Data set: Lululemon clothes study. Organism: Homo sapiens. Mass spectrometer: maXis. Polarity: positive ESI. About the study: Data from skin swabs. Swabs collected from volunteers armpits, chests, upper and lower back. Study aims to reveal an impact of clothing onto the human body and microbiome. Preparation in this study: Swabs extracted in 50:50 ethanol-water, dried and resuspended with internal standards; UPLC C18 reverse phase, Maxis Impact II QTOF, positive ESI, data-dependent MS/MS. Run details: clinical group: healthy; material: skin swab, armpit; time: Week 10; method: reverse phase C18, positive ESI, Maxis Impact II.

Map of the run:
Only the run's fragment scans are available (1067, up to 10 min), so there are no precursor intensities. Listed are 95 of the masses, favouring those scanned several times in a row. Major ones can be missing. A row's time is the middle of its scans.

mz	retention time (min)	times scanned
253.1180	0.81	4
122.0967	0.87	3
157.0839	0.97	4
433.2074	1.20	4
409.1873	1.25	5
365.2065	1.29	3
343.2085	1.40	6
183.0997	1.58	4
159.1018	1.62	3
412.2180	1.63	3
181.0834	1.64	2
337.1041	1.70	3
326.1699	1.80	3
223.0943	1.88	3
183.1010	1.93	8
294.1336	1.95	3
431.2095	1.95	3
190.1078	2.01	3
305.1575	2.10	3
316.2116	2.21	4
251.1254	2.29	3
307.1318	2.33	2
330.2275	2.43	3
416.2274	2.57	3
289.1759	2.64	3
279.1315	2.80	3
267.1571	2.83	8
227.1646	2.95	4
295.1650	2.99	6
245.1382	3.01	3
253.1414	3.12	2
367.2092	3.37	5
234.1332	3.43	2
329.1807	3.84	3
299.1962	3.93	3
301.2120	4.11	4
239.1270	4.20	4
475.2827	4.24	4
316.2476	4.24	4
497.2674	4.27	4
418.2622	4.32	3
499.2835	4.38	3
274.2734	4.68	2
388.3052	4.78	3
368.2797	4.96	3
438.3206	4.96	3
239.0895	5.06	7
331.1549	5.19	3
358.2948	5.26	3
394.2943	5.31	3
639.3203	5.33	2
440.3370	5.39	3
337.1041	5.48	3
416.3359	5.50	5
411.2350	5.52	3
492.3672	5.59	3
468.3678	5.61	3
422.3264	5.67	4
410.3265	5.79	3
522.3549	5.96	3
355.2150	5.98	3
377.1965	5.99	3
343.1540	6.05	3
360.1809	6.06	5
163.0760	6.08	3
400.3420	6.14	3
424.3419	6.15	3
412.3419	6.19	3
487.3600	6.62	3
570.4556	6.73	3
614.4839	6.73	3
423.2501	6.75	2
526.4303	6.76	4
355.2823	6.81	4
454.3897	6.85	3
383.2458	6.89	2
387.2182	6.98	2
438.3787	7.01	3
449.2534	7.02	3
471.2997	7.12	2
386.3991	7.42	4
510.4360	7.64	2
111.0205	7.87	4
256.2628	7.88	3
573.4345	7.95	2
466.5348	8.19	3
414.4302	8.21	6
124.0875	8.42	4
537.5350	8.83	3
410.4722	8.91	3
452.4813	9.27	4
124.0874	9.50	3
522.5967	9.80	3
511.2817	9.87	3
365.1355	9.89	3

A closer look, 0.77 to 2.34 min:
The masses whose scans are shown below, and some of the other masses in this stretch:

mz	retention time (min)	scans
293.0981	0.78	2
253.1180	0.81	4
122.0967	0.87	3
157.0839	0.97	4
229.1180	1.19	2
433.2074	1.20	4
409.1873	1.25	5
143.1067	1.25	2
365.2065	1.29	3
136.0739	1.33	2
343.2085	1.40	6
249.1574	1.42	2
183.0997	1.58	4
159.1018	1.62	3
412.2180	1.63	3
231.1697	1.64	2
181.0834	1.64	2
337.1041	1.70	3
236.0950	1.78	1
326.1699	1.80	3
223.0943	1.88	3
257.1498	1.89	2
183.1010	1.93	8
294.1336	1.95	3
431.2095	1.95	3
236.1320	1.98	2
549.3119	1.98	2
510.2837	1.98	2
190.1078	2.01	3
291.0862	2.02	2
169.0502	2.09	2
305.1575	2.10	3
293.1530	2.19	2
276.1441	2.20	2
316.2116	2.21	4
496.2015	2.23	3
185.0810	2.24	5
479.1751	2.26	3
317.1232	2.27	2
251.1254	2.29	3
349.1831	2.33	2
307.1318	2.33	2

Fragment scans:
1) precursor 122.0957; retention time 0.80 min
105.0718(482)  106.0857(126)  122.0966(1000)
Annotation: The ion is C8H12N+.
Peaks: 105.0718 = C8H9+ (NH3 lost) | 122.0966 = C8H12N+ (precursor)

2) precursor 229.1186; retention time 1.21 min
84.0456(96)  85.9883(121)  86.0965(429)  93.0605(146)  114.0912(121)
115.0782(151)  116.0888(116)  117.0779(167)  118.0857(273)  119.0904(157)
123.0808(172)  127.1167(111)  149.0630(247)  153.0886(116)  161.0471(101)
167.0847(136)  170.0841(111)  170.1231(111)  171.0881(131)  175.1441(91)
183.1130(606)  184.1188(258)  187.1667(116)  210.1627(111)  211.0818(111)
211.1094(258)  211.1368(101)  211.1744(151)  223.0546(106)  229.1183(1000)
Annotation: Tentative composition C10H17N2O4+.
Possible structures for C10H16N2O4 [M+H]+ (probability): 20% Pyroglutamylvaline, CC(C)C(NC(=O)C1CCC(=O)N1)C(=O)O | 80% not listed
Peaks: 84.0456 = C4H6NO+ (C6H11NO3 lost) | 85.9883 = C2NO3+ (C8H17NO lost) | 86.0965 = C5H12N+ (C5H5NO4 lost) | 114.0912 = C6H12NO+ (C4H5NO3 lost) | 118.0857 = C5H12NO2+ (C5H5NO2 lost) | 123.0808 = C8H11O+ (C2H6N2O3 lost) | 153.0886 = C4H13N2O4+ (C6H4 lost) | 183.1130 = C9H15N2O2+ (CH2O2 lost) | 211.1094 = C10H15N2O3+ (H2O lost) | 229.1183 = C10H17N2O4+ (precursor)

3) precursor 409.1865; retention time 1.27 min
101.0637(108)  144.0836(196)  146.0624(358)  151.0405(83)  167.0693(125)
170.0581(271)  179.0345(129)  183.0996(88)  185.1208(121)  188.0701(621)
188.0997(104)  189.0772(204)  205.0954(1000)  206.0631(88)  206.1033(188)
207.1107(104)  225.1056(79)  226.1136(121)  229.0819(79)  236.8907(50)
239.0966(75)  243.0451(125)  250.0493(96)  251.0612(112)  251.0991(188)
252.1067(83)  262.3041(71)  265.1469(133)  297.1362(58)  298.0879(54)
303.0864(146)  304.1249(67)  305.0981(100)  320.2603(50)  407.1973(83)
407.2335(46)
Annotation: Tentative composition C22H25N4O4+.
Peaks: 151.0405 = C8H7O3+ | 167.0693 = C9H11O3+ | 188.0701 = C11H10NO2+ | 189.0772 = C9H9N4O+ | 250.0493 = C15H8NO3+ (C7H17N3O lost) | 265.1469 = C16H17N4+ (C6H8O4 lost) | 298.0879 = C20H12NO2+

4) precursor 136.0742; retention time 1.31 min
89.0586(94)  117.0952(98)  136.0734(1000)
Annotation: Tentative composition C6H11NNaO+. A better scan would help confirm this.

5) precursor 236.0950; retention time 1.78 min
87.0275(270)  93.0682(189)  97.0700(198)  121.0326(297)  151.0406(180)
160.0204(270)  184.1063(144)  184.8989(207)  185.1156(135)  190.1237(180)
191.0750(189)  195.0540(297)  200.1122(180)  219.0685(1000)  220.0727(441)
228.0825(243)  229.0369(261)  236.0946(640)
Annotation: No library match. Formula: undetermined. Precursor loses NH3 to 219.0685, CH3NO to 191.0750.

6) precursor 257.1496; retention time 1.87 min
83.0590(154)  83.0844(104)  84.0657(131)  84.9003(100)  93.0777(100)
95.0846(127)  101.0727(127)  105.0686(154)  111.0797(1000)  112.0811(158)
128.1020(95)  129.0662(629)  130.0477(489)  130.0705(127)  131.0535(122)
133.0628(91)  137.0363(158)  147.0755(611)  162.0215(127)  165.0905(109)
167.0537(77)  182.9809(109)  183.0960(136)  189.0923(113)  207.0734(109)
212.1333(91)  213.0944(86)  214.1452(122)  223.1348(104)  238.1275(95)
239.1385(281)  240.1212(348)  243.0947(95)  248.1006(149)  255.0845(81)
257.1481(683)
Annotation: The ion is C12H21N2O4+. Class: Carboxylic acids and derivatives.
Peaks: 83.0590 = C4H7N2+ (C8H14O4 lost) | 83.0844 = C6H11+ (C6H10N2O4 lost) | 95.0846 = C7H11+ (C5H10N2O4 lost) | 101.0727 = C4H9N2O+ (C8H12O3 lost) | 105.0686 = C8H9+ (C4H12N2O4 lost) | 111.0797 = C7H11O+ (C5H10N2O3 lost) | 129.0662 = C5H9N2O2+ (C7H12O2 lost) | 137.0363 = C6H5N2O2+ | 147.0755 = C5H11N2O3+ (C7H10O lost) | 165.0905 = C10H13O2+ (C2H8N2O2 lost) | 214.1452 = C11H20NO3+ (HNCO lost) | 239.1385 = C12H19N2O3+ (H2O lost) | 240.1212 = C12H18NO4+ (NH3 lost) | 257.1481 = C12H21N2O4+ (precursor)

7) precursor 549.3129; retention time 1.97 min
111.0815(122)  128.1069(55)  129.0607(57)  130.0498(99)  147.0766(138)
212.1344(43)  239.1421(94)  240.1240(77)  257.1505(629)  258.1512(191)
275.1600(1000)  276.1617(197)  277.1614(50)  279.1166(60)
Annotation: The ion is C24H45N4O10+. Class: Carboxylic acids and derivatives.
Peaks: 111.0815 = C7H11O+ | 128.1069 = C7H14NO+ | 130.0498 = C5H8NO3+ | 147.0766 = C5H11N2O3+ | 239.1421 = C17H19O+ | 240.1240 = C12H18NO4+ | 257.1505 = C12H21N2O4+ | 275.1600 = C12H23N2O5+ | 277.1614 = C20H21O+

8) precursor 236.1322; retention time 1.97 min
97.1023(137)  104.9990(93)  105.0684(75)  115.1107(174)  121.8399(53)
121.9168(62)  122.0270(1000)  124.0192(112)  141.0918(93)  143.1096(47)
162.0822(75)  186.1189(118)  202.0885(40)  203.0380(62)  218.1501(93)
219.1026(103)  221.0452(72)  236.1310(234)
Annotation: Ion C10H22NO3S+, likely [M+H]+ of C10H21NO3S; structure open. Class: Carboxylic acids and derivatives.
Possible structures for C10H21NO3S [M+H]+ (probability): 41% S-(1-hydroxy-3-methylhexan-3-yl)-cysteine, CCCC(C)(CCO)SCC(N)C(=O)O | 59% not listed
Peaks: 97.1023 = C7H13+ (C3H9NO3S lost) | 105.0684 = C8H9+ | 115.1107 = C7H15O+ (C3H7NO2S lost) | 122.0270 = C3H8NO2S+ (C7H14O lost) | 141.0918 = C8H13O2+ | 202.0885 = C9H16NO2S+ | 219.1026 = C10H19O3S+ (NH3 lost) | 236.1310 = C10H22NO3S+ (precursor)

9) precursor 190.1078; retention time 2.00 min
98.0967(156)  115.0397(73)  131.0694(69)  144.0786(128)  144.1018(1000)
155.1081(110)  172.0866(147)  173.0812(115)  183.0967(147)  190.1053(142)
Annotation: The ion is C8H16NO4+. Class: Carboxylic acids and derivatives.
Peaks: 98.0967 = C6H12N+ (C2H4O4 lost) | 115.0397 = C5H7O3+ (C3H9NO lost) | 131.0694 = C6H11O3+ (C2H5NO lost) | 144.1018 = C7H14NO2+ (CH2O2 lost) | 173.0812 = C8H13O4+ (NH3 lost) | 190.1053 = C8H16NO4+ (precursor)

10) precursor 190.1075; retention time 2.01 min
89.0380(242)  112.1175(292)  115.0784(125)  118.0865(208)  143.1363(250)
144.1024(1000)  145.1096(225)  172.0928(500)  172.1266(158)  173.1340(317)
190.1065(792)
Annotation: The ion is C8H16NO4+.
Peaks: 89.0380 = C7H5+ | 118.0865 = C5H12NO2+ (C3H4O2 lost) | 144.1024 = C7H14NO2+ (CH2O2 lost) | 190.1065 = C8H16NO4+ (precursor)

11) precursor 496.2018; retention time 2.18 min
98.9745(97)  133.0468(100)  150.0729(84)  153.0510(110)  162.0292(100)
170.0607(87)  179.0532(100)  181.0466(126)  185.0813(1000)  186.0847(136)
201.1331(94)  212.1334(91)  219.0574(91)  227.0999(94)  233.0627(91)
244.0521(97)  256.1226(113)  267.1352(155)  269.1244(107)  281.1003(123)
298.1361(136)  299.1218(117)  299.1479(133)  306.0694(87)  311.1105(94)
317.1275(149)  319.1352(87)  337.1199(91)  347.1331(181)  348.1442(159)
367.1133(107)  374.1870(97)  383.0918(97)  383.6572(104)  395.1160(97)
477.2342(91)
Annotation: Tentatively Kelampayoside A, COc1cc(OC2OC(COC3OCC(O)(CO)C3O)C(O)C(O)C2O)cc(OC)c1OC or a related isomer (C20H30O13, [M+NH4]+). A better scan would help confirm this.
Peaks: 170.0607 = C11H8NO+ | 179.0532 = C6H11O6+ | 185.0813 = C9H13O4+ | 267.1352 = C18H19O2+ | 269.1244 = C10H21O8+ | 299.1479 = C15H23O6+ (C5H11NO7 lost) | 306.0694 = C7H16NO12+ (C13H18O lost) | 319.1352 = C14H23O8+ (C6H11NO5 lost) | 347.1331 = C15H23O9+ (C5H11NO4 lost) | 348.1442 = C18H22NO6+ | 395.1160 = C15H23O12+ (C5H11NO lost)

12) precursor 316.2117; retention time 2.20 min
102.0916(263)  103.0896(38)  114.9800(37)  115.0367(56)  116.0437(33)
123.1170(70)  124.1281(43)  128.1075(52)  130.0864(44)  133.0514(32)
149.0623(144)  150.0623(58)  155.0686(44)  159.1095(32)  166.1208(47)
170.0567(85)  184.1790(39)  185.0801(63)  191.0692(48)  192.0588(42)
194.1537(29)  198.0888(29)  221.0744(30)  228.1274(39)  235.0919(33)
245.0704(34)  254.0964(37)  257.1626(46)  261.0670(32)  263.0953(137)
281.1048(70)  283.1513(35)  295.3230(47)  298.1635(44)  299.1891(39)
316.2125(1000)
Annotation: The ion is C16H30NO5+. A better scan would help confirm this.

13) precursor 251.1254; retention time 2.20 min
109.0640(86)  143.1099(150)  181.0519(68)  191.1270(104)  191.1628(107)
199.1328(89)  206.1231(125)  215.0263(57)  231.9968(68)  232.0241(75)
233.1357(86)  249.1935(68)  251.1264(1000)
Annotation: Tentative composition C12H20NaO4+. A better scan would help confirm this.

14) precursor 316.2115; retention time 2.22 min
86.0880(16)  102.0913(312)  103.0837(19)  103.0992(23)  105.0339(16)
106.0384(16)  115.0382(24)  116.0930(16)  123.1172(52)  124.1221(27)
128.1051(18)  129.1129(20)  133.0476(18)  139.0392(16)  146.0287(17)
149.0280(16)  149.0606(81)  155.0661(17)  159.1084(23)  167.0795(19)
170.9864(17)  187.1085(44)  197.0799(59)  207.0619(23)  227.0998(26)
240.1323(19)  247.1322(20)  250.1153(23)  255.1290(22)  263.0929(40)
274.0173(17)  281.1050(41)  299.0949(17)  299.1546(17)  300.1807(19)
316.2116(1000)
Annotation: Ion C16H30NO5+, likely [M+H]+ of C16H29NO5; structure open. A better scan would help confirm this.
Possible structures for C16H29NO5 [M+H]+ (probability): 9% COC(=O)CCC(=O)OCCN1C(C)(C)CC(O)CC1(C)C | 3% CC1(C)CC(OC(=O)CCCC(=O)O)CC(C)(C)N1CCO (in silico) | 88% not listed
Peaks: 102.0913 = C5H12NO+ | 105.0339 = C7H5O+ | 115.0382 = C5H7O3+ | 123.1172 = C9H15+ (C7H15NO5 lost) | 139.0392 = C7H7O3+ | 149.0606 = C9H9O2+ | 300.1807 = C15H26NO5+ (CH4 lost) | 316.2116 = C16H30NO5+ (precursor)

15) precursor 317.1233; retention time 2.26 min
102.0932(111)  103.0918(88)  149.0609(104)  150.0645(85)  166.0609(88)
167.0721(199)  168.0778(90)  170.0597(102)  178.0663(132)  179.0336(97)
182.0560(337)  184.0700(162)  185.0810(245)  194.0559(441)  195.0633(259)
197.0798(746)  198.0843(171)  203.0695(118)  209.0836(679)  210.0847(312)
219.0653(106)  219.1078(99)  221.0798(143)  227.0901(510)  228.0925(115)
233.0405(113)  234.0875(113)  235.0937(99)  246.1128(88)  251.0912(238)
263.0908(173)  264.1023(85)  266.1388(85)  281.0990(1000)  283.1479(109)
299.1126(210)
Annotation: The ion is C14H21O8+. Possibly formed in the source.
Peaks: 149.0609 = C9H9O2+ (C5H12O6 lost) | 167.0721 = C9H11O3+ (C5H10O5 lost) | 185.0810 = C9H13O4+ (C5H8O4 lost) | 195.0633 = C10H11O4+ (C4H10O4 lost) | 197.0798 = C10H13O4+ (C4H8O4 lost) | 203.0695 = C12H11O3+ | 219.0653 = C12H11O4+ | 221.0798 = C12H13O4+ | 227.0901 = C11H15O5+ (C3H6O3 lost) | 251.0912 = C13H15O5+ | 263.0908 = C14H15O5+ (3 H2O lost) | 281.0990 = C14H17O6+ (2 H2O lost) | 299.1126 = C14H19O7+ (H2O lost)

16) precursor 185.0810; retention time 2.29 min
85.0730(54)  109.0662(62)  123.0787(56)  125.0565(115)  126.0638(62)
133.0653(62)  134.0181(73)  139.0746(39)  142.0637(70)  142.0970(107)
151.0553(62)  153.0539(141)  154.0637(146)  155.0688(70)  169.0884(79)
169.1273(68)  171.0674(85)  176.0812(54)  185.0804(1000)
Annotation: The ion is C9H13O4+. Possibly formed in the source.

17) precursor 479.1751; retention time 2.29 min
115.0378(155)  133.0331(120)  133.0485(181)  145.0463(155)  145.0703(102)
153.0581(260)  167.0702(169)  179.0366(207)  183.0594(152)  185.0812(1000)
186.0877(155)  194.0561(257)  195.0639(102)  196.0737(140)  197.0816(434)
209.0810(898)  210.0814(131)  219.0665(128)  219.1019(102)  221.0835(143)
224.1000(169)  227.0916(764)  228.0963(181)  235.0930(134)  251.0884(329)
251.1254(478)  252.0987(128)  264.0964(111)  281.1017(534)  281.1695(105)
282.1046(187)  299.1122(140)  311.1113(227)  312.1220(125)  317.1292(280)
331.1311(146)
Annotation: [M+H]+ of C20H30O13; probably Kelampayoside A, COc1cc(OC2OC(COC3OCC(O)(CO)C3O)C(O)C(O)C2O)cc(OC)c1OC or a near isomer. Class: Organooxygen compounds.
Possible structures for C20H30O13 [M+H]+ (probability): 23% Kelampayoside A, COc1cc(OC2OC(COC3OCC(O)(CO)C3O)C(O)C(O)C2O)cc(OC)c1OC | 3% COc1cc(OC2OC(COC3OCC(O)C(O)C3O)C(O)C(O)C2O)cc(OC)c1OC | 74% not listed
Peaks: 115.0378 = C5H7O3+ | 133.0485 = C5H9O4+ | 167.0702 = C9H11O3+ | 185.0812 = C9H13O4+ | 195.0639 = C10H11O4+ | 197.0816 = C10H13O4+ | 209.0810 = C11H13O4+ | 219.0665 = C12H11O4+ | 219.1019 = C13H15O3+ | 221.0835 = C12H13O4+ | 227.0916 = C11H15O5+ | 251.1254 = C14H19O4+ | 281.1017 = C14H17O6+ (C6H14O7 lost) | 299.1122 = C14H19O7+ (C6H12O6 lost) | 311.1113 = C15H19O7+ (C5H12O6 lost)

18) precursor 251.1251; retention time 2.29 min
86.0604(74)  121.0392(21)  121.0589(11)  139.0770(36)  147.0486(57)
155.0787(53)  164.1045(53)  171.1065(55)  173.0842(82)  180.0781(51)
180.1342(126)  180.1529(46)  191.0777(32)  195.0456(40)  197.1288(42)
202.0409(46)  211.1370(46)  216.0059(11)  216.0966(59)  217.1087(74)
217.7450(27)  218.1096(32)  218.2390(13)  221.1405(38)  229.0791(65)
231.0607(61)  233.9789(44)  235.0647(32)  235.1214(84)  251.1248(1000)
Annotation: Tentative composition C12H20NaO4+. A better scan would help confirm this.

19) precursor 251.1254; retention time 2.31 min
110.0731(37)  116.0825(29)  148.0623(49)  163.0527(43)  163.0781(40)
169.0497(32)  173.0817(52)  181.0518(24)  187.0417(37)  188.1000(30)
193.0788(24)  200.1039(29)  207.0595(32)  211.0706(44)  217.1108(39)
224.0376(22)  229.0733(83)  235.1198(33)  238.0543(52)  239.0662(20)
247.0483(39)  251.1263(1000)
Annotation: Tentative composition C12H20NaO4+. A better scan would help confirm this.

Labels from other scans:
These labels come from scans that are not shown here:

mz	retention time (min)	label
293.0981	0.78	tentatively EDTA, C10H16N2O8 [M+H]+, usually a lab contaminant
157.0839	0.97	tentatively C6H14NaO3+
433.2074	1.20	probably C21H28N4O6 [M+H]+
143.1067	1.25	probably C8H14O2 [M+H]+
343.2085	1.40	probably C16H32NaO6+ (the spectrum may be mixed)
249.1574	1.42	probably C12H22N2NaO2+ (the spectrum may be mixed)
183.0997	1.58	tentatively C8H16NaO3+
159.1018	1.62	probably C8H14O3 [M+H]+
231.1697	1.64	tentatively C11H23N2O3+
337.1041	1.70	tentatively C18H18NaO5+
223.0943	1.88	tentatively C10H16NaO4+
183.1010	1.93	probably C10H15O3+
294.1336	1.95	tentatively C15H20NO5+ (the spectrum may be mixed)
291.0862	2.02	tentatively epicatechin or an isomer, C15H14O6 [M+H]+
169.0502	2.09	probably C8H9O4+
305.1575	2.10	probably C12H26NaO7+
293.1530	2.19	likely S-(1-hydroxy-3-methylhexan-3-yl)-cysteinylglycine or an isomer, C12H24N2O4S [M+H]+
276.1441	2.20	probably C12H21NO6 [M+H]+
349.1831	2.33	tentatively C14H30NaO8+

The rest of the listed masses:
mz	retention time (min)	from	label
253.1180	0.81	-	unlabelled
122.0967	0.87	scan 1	C8H12N+
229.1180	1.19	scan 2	tentatively C10H17N2O4+
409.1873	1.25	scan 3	tentatively C22H25N4O4+
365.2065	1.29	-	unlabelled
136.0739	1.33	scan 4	tentatively C6H11NNaO+
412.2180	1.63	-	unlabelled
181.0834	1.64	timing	probably [M+Na]+ of the molecule that gives 159.1018 (C8H14O3)
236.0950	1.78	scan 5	unlabelled
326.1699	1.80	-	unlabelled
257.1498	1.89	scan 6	C12H21N2O4+
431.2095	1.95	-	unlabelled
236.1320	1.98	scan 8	probably C10H21NO3S [M+H]+
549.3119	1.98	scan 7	C24H45N4O10+
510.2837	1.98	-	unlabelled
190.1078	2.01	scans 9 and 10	C8H16NO4+
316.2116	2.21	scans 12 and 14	probably C16H29NO5 [M+H]+
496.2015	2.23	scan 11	tentatively Kelampayoside A or an isomer, C20H30O13 [M+NH4]+
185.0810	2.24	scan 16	probably C9H13O4+
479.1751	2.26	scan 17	likely Kelampayoside A or an isomer, C20H30O13 [M+H]+
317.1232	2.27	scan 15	C14H21O8+
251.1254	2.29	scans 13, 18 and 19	tentatively C12H20NaO4+
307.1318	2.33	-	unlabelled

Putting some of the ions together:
- At 1.62 min, 2 masses probably come from one molecule, C8H14O3: 159.1018 [M+H]+ and 181.0834 [M+Na]+.